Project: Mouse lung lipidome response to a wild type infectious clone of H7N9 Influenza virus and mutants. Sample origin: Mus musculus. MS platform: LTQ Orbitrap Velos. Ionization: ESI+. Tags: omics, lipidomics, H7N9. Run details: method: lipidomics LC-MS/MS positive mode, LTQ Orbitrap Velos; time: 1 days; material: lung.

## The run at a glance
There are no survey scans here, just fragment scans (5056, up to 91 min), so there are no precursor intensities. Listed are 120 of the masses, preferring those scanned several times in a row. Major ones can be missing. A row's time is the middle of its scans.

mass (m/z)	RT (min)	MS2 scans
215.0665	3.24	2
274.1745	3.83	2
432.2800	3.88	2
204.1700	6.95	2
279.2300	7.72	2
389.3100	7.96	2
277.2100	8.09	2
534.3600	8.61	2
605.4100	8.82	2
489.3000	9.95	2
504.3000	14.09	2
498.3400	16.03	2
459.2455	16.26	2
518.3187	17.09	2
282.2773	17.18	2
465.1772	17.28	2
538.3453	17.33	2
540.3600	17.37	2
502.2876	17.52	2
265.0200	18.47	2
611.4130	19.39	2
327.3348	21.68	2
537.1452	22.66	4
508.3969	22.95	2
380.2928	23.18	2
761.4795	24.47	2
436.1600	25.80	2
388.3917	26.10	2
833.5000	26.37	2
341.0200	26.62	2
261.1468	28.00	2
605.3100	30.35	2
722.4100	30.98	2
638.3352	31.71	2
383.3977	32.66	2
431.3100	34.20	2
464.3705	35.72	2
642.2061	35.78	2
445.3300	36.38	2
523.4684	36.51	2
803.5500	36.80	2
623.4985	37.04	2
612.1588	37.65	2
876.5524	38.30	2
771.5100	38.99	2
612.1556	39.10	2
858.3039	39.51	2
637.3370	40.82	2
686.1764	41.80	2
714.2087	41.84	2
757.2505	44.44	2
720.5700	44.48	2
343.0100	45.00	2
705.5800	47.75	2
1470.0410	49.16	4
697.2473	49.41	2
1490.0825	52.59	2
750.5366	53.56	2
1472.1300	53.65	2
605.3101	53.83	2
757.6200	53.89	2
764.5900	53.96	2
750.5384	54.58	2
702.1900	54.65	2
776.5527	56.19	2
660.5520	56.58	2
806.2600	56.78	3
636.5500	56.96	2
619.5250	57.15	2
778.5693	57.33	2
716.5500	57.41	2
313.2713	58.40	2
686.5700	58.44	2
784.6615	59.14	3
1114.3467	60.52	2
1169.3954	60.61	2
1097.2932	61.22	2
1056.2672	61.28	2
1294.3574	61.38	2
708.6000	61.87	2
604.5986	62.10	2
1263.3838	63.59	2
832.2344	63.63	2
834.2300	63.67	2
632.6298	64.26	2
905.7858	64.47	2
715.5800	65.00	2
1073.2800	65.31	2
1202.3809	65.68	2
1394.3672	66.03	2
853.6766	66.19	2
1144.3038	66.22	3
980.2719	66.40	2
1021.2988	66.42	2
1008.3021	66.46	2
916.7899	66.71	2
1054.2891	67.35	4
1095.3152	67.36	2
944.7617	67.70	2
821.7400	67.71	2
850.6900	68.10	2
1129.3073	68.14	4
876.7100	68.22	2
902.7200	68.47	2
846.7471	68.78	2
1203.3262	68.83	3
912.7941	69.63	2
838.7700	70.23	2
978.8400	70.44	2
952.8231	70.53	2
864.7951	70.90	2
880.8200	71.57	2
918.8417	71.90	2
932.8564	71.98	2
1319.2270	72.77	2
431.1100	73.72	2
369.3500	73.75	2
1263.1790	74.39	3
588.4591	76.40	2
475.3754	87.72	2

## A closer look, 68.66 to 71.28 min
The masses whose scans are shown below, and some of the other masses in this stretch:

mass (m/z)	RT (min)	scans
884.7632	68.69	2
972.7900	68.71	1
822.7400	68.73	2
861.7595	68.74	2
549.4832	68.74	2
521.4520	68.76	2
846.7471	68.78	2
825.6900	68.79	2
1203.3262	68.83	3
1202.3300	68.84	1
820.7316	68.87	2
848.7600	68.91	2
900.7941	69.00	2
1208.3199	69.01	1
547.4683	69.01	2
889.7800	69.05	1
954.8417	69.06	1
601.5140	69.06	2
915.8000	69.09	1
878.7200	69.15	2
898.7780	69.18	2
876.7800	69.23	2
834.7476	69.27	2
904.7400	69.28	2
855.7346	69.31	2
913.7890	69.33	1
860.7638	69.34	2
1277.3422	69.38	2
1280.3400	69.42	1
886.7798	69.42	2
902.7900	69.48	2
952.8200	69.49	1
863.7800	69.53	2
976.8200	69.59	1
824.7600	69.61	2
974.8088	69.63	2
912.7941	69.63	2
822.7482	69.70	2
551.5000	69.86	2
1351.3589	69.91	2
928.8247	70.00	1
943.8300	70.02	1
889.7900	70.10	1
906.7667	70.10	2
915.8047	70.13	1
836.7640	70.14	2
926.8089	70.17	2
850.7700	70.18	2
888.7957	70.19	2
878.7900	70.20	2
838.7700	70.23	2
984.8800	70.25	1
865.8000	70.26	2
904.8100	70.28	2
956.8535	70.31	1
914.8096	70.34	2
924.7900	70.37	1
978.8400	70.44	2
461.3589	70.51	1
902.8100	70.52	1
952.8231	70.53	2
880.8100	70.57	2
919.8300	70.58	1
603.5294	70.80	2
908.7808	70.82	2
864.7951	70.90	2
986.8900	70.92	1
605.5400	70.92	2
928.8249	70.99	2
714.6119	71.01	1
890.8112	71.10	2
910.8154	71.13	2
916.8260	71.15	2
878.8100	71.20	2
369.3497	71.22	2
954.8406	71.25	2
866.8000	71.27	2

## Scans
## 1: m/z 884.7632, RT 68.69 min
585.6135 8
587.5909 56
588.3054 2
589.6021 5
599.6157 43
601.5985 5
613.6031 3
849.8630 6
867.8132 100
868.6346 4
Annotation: Best ion formula, uncertain: C56H102NO6+. Some main peaks are unassigned, so the spectrum may be mixed.

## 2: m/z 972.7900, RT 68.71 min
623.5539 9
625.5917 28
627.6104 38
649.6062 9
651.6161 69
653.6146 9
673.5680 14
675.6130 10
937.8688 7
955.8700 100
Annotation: Best ion formula, uncertain: C63H106NO6+. This scan alone may not settle the call.

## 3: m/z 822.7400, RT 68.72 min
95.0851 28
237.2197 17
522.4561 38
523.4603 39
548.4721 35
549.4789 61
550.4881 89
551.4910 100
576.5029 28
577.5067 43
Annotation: Composition C51H98NO6+; not identified further. The selected precursor is its M+2 isotope peak.

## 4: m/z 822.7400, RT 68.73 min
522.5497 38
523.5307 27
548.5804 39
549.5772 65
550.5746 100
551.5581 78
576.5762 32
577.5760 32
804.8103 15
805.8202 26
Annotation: Best ion formula, uncertain: C51H98NO6+. The selected precursor is its M+2 isotope peak.

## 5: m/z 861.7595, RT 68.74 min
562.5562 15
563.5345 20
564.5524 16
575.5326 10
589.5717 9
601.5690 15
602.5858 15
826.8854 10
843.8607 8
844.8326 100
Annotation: Best ion formula, uncertain: C53H101N2O6+. Another ion of the same compound would help confirm this.

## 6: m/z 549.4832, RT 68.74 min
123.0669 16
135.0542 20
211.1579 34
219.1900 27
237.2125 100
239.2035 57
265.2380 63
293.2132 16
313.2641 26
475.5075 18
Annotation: Composition C35H65O4+; not identified further. This scan alone may not settle the call.

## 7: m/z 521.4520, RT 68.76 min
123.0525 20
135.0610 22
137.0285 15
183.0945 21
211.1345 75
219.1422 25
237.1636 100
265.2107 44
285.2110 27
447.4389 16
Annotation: Composition C33H61O4+; not identified further. This scan alone may not settle the call.

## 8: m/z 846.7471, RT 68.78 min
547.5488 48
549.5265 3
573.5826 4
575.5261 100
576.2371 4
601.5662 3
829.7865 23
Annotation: Composition C53H100NO6+; not identified further. This scan alone may not settle the call. Confidence 0.98.
Peak formulas, by exact mass:
575.5261 C37H69NO3+•

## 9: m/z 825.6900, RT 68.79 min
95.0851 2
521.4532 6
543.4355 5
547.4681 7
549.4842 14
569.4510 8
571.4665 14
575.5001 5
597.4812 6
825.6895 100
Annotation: Best ion formula, uncertain: C51H94NaO6+.
Peak formulas, by exact mass:
825.6895 precursor
597.4812 C37H66NaO4+
569.4510 C35H62NaO4+
95.0851 C7H11+

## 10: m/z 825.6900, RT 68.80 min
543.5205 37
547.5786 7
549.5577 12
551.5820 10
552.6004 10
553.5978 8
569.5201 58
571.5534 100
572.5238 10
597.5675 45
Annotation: Composition C51H94NaO6+; not identified further. This scan alone may not settle the call.

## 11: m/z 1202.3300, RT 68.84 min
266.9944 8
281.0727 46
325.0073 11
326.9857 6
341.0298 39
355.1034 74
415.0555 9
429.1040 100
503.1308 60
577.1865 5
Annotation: Reads as siloxane background ion. This scan alone may not settle the call. Confidence 0.93.

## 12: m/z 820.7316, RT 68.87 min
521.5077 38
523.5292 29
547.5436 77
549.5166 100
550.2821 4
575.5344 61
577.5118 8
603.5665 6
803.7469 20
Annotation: Best ion formula, uncertain: C51H98NO6+. Confidence 0.64.
Peak formulas, by exact mass:
603.5665 C40H75O3+
575.5344 C38H71O3+
547.5436 C37H71O2+

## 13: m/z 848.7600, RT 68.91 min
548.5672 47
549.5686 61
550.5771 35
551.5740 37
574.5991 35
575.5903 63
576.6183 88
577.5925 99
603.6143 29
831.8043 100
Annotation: Best ion formula, uncertain: C53H102NO6+. This scan alone may not settle the call.

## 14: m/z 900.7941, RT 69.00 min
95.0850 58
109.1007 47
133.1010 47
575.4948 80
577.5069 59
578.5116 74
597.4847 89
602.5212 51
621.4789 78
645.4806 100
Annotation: Composition C57H106NO6+; not identified further. Some main peaks are unassigned, so the spectrum may be mixed.

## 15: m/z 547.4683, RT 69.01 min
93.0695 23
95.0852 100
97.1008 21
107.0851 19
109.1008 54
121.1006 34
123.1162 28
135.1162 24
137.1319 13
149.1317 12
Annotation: Composition C35H63O4+; not identified further. Confidence 0.97.
Peak formulas, by exact mass:
149.1317 C11H17+
137.1319 C10H17+
135.1162 C10H15+
123.1162 C9H15+
121.1006 C9H13+
109.1008 C8H13+
107.0851 C8H11+
97.1008 C7H13+
95.0852 C7H11+
93.0695 C7H9+

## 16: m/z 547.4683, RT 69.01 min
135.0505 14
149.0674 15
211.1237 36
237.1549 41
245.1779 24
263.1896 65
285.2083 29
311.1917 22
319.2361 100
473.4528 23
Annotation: Composition C35H63O4+; not identified further. This scan alone may not settle the call. Some main peaks are unassigned, so the spectrum may be mixed.

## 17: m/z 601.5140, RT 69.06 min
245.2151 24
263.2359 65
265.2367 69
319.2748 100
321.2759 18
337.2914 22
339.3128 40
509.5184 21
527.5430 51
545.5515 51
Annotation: Best ion formula, uncertain: C39H69O4+. Some main peaks are unassigned, so the spectrum may be mixed.

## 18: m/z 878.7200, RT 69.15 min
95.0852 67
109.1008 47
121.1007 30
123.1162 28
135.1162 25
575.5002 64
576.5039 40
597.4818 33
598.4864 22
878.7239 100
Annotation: Low-mass fragments fit 135.1162 C10H15+, 123.1162 C9H15+, 121.1007 C9H13+, 109.1008 C8H13+, 95.0852 C7H11+.

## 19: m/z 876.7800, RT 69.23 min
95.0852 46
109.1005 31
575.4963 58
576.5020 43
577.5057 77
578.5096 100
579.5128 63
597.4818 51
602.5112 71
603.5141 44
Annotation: Low-mass fragments fit 109.1005 C8H13+, 95.0852 C7H11+.

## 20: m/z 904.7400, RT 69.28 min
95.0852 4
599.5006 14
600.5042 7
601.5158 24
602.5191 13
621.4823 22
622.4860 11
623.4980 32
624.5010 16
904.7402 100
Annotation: Low-mass fragments fit 95.0852 C7H11+.

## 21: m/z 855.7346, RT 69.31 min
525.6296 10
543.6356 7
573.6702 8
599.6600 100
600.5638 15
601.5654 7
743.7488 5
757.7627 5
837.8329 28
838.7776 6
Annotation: Best ion formula, uncertain: C55H99O6+. This scan alone may not settle the call.

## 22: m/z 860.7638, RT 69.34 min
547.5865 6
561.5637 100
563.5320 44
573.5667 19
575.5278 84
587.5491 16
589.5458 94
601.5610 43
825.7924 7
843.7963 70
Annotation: Best ion formula, uncertain: C54H102NO6+. This scan alone may not settle the call.

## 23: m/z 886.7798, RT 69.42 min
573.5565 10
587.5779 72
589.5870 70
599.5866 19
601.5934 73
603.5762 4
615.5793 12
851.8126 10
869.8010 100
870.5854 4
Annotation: Best ion formula, uncertain: C56H104NO6+.

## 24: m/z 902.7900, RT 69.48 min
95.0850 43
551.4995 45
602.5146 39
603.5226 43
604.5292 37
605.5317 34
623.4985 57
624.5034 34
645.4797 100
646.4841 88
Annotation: Low-mass fragments fit 95.0850 C7H11+.

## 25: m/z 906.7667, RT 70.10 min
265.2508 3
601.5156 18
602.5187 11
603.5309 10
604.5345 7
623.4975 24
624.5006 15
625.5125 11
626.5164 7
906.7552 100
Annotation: No confident match or formula.

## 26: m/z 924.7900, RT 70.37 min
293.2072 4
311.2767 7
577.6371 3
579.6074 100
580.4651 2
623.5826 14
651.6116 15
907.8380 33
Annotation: Best ion formula, uncertain: C59H106NO6+.
Peak formulas, by exact mass:
579.6074 C39H79O2+

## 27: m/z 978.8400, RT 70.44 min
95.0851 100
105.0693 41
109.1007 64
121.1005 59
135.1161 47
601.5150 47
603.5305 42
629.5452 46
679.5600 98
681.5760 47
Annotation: Lipid: TG 60:7 (C63H108O6, [M+NH4]+).
Peak formulas, by exact mass:
681.5760 C45H77O4+
679.5600 C45H75O4+
629.5452 C41H73O4+
603.5305 C39H71O4+
601.5150 C39H69O4+
135.1161 C10H15+
121.1005 C9H13+
109.1007 C8H13+
105.0693 C8H9+
95.0851 C7H11+

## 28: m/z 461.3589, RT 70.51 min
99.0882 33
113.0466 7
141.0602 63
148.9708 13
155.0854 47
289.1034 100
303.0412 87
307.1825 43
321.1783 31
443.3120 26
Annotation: Composition C29H49O4+; not identified further. This scan alone may not settle the call. Some main peaks are unassigned, so the spectrum may be mixed.

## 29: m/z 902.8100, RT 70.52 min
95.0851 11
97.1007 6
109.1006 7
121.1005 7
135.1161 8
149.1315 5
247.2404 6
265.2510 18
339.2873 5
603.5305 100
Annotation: [M+NH4]+ of TG 54:3, C57H104O6 (rule-based lipid annotation).
Peak formulas, by exact mass:
603.5305 C39H71O4+
339.2873 C21H39O3+
265.2510 C18H33O+
247.2404 C18H31+
149.1315 C11H17+
135.1161 C10H15+
121.1005 C9H13+
109.1006 C8H13+
97.1007 C7H13+
95.0851 C7H11+

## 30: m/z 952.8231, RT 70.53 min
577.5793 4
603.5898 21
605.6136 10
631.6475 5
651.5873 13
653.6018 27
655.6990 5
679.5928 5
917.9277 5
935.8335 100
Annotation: Composition C61H110NO6+; not identified further. This scan alone may not settle the call.

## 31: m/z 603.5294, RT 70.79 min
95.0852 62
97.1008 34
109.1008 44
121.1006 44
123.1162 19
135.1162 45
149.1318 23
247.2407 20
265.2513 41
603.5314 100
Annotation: Composition C39H71O4+; not identified further. Confidence 1.00.
Peak formulas, by exact mass:
603.5314 precursor
265.2513 C18H33O+
247.2407 C18H31+
149.1318 C11H17+
135.1162 C10H15+
123.1162 C9H15+
121.1006 C9H13+
109.1008 C8H13+
97.1008 C7H13+
95.0852 C7H11+

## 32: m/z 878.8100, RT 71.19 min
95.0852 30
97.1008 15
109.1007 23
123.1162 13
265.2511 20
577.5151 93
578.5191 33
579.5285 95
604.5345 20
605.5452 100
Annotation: Level 3: TG 52:1 | C55H104O6 | [M+NH4]+.
Peak formulas, by exact mass:
605.5452 C39H73O4+
577.5151 C37H69O4+
265.2511 C18H33O+
123.1162 C9H15+
109.1007 C8H13+
97.1008 C7H13+
95.0852 C7H11+

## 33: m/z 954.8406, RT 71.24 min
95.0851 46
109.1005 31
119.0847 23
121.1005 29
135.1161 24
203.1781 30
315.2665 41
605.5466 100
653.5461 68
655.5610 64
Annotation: Level 3: TG 58:5 | C61H108O6 | [M+NH4]+.
Peak formulas, by exact mass:
655.5610 C43H75O4+
653.5461 C43H73O4+
605.5466 C39H73O4+
315.2665 C22H35O+
203.1781 C15H23+
135.1161 C10H15+
121.1005 C9H13+
119.0847 C9H11+
109.1005 C8H13+
95.0851 C7H11+

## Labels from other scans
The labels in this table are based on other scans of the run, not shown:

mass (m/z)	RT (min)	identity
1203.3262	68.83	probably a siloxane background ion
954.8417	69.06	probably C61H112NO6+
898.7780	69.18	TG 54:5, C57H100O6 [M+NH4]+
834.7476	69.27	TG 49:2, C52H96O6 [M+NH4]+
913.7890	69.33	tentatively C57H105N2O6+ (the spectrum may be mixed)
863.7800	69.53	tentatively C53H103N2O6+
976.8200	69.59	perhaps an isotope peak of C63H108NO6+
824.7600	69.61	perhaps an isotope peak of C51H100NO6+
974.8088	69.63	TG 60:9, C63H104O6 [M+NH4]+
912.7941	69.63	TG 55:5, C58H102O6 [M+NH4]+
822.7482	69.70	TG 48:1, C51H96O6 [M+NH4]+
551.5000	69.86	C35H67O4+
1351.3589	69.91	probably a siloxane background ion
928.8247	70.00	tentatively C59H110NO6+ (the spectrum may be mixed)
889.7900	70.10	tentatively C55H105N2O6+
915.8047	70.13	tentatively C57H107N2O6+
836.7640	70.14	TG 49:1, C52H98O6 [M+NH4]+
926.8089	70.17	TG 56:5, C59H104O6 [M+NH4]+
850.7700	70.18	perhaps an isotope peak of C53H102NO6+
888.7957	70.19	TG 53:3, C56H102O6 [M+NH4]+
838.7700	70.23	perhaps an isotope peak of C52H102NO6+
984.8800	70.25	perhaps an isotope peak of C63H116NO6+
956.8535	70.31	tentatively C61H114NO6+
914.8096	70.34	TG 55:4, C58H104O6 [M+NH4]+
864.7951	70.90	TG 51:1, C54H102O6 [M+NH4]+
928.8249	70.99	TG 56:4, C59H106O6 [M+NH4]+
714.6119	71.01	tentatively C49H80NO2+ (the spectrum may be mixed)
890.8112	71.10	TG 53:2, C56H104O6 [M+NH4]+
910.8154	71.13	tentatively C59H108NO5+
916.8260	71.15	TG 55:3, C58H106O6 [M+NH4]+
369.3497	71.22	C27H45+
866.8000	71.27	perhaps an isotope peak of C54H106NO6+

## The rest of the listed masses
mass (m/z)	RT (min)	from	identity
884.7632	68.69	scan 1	tentatively C56H102NO6+ (the spectrum may be mixed)
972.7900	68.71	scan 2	tentatively C63H106NO6+
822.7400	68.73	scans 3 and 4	perhaps an isotope peak of C51H98NO6+
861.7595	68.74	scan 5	tentatively C53H101N2O6+
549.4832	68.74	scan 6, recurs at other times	probably C35H65O4+ (perhaps background, or a peak's tail)
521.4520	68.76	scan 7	probably C33H61O4+
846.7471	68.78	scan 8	probably C53H100NO6+
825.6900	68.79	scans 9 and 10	tentatively C51H94NaO6+
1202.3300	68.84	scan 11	probably a siloxane background ion
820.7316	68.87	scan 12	tentatively C51H98NO6+
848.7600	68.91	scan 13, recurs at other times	tentatively C53H102NO6+ (perhaps background, or a peak's tail)
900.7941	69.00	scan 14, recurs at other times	probably C57H106NO6+ (the spectrum may be mixed) (perhaps background, or a peak's tail)
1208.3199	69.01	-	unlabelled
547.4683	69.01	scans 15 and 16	C35H63O4+
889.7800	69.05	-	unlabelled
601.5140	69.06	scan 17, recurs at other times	tentatively C39H69O4+ (the spectrum may be mixed) (perhaps background, or a peak's tail)
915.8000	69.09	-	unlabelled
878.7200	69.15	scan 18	unlabelled
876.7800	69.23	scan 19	unlabelled
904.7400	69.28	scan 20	unlabelled
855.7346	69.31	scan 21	tentatively C55H99O6+
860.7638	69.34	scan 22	tentatively C54H102NO6+
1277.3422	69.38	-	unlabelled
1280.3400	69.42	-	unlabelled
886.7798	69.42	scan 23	tentatively C56H104NO6+
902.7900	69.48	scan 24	unlabelled
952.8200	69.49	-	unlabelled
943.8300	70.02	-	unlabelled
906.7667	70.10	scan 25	unlabelled
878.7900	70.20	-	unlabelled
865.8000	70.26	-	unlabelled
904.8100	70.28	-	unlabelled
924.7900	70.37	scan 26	tentatively C59H106NO6+
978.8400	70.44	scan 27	TG 60:7, C63H108O6 [M+NH4]+
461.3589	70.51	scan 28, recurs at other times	probably C29H49O4+ (the spectrum may be mixed) (perhaps background, or a peak's tail)
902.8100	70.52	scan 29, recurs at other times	TG 54:3, C57H104O6 [M+NH4]+ (perhaps background, or a peak's tail)
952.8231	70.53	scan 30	probably C61H110NO6+
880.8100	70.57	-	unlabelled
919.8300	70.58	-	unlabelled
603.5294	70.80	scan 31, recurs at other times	C39H71O4+ (perhaps background, or a peak's tail)
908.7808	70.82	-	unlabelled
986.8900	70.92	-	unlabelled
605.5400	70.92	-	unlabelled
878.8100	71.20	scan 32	TG 52:1, C55H104O6 [M+NH4]+
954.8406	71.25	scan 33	TG 58:5, C61H108O6 [M+NH4]+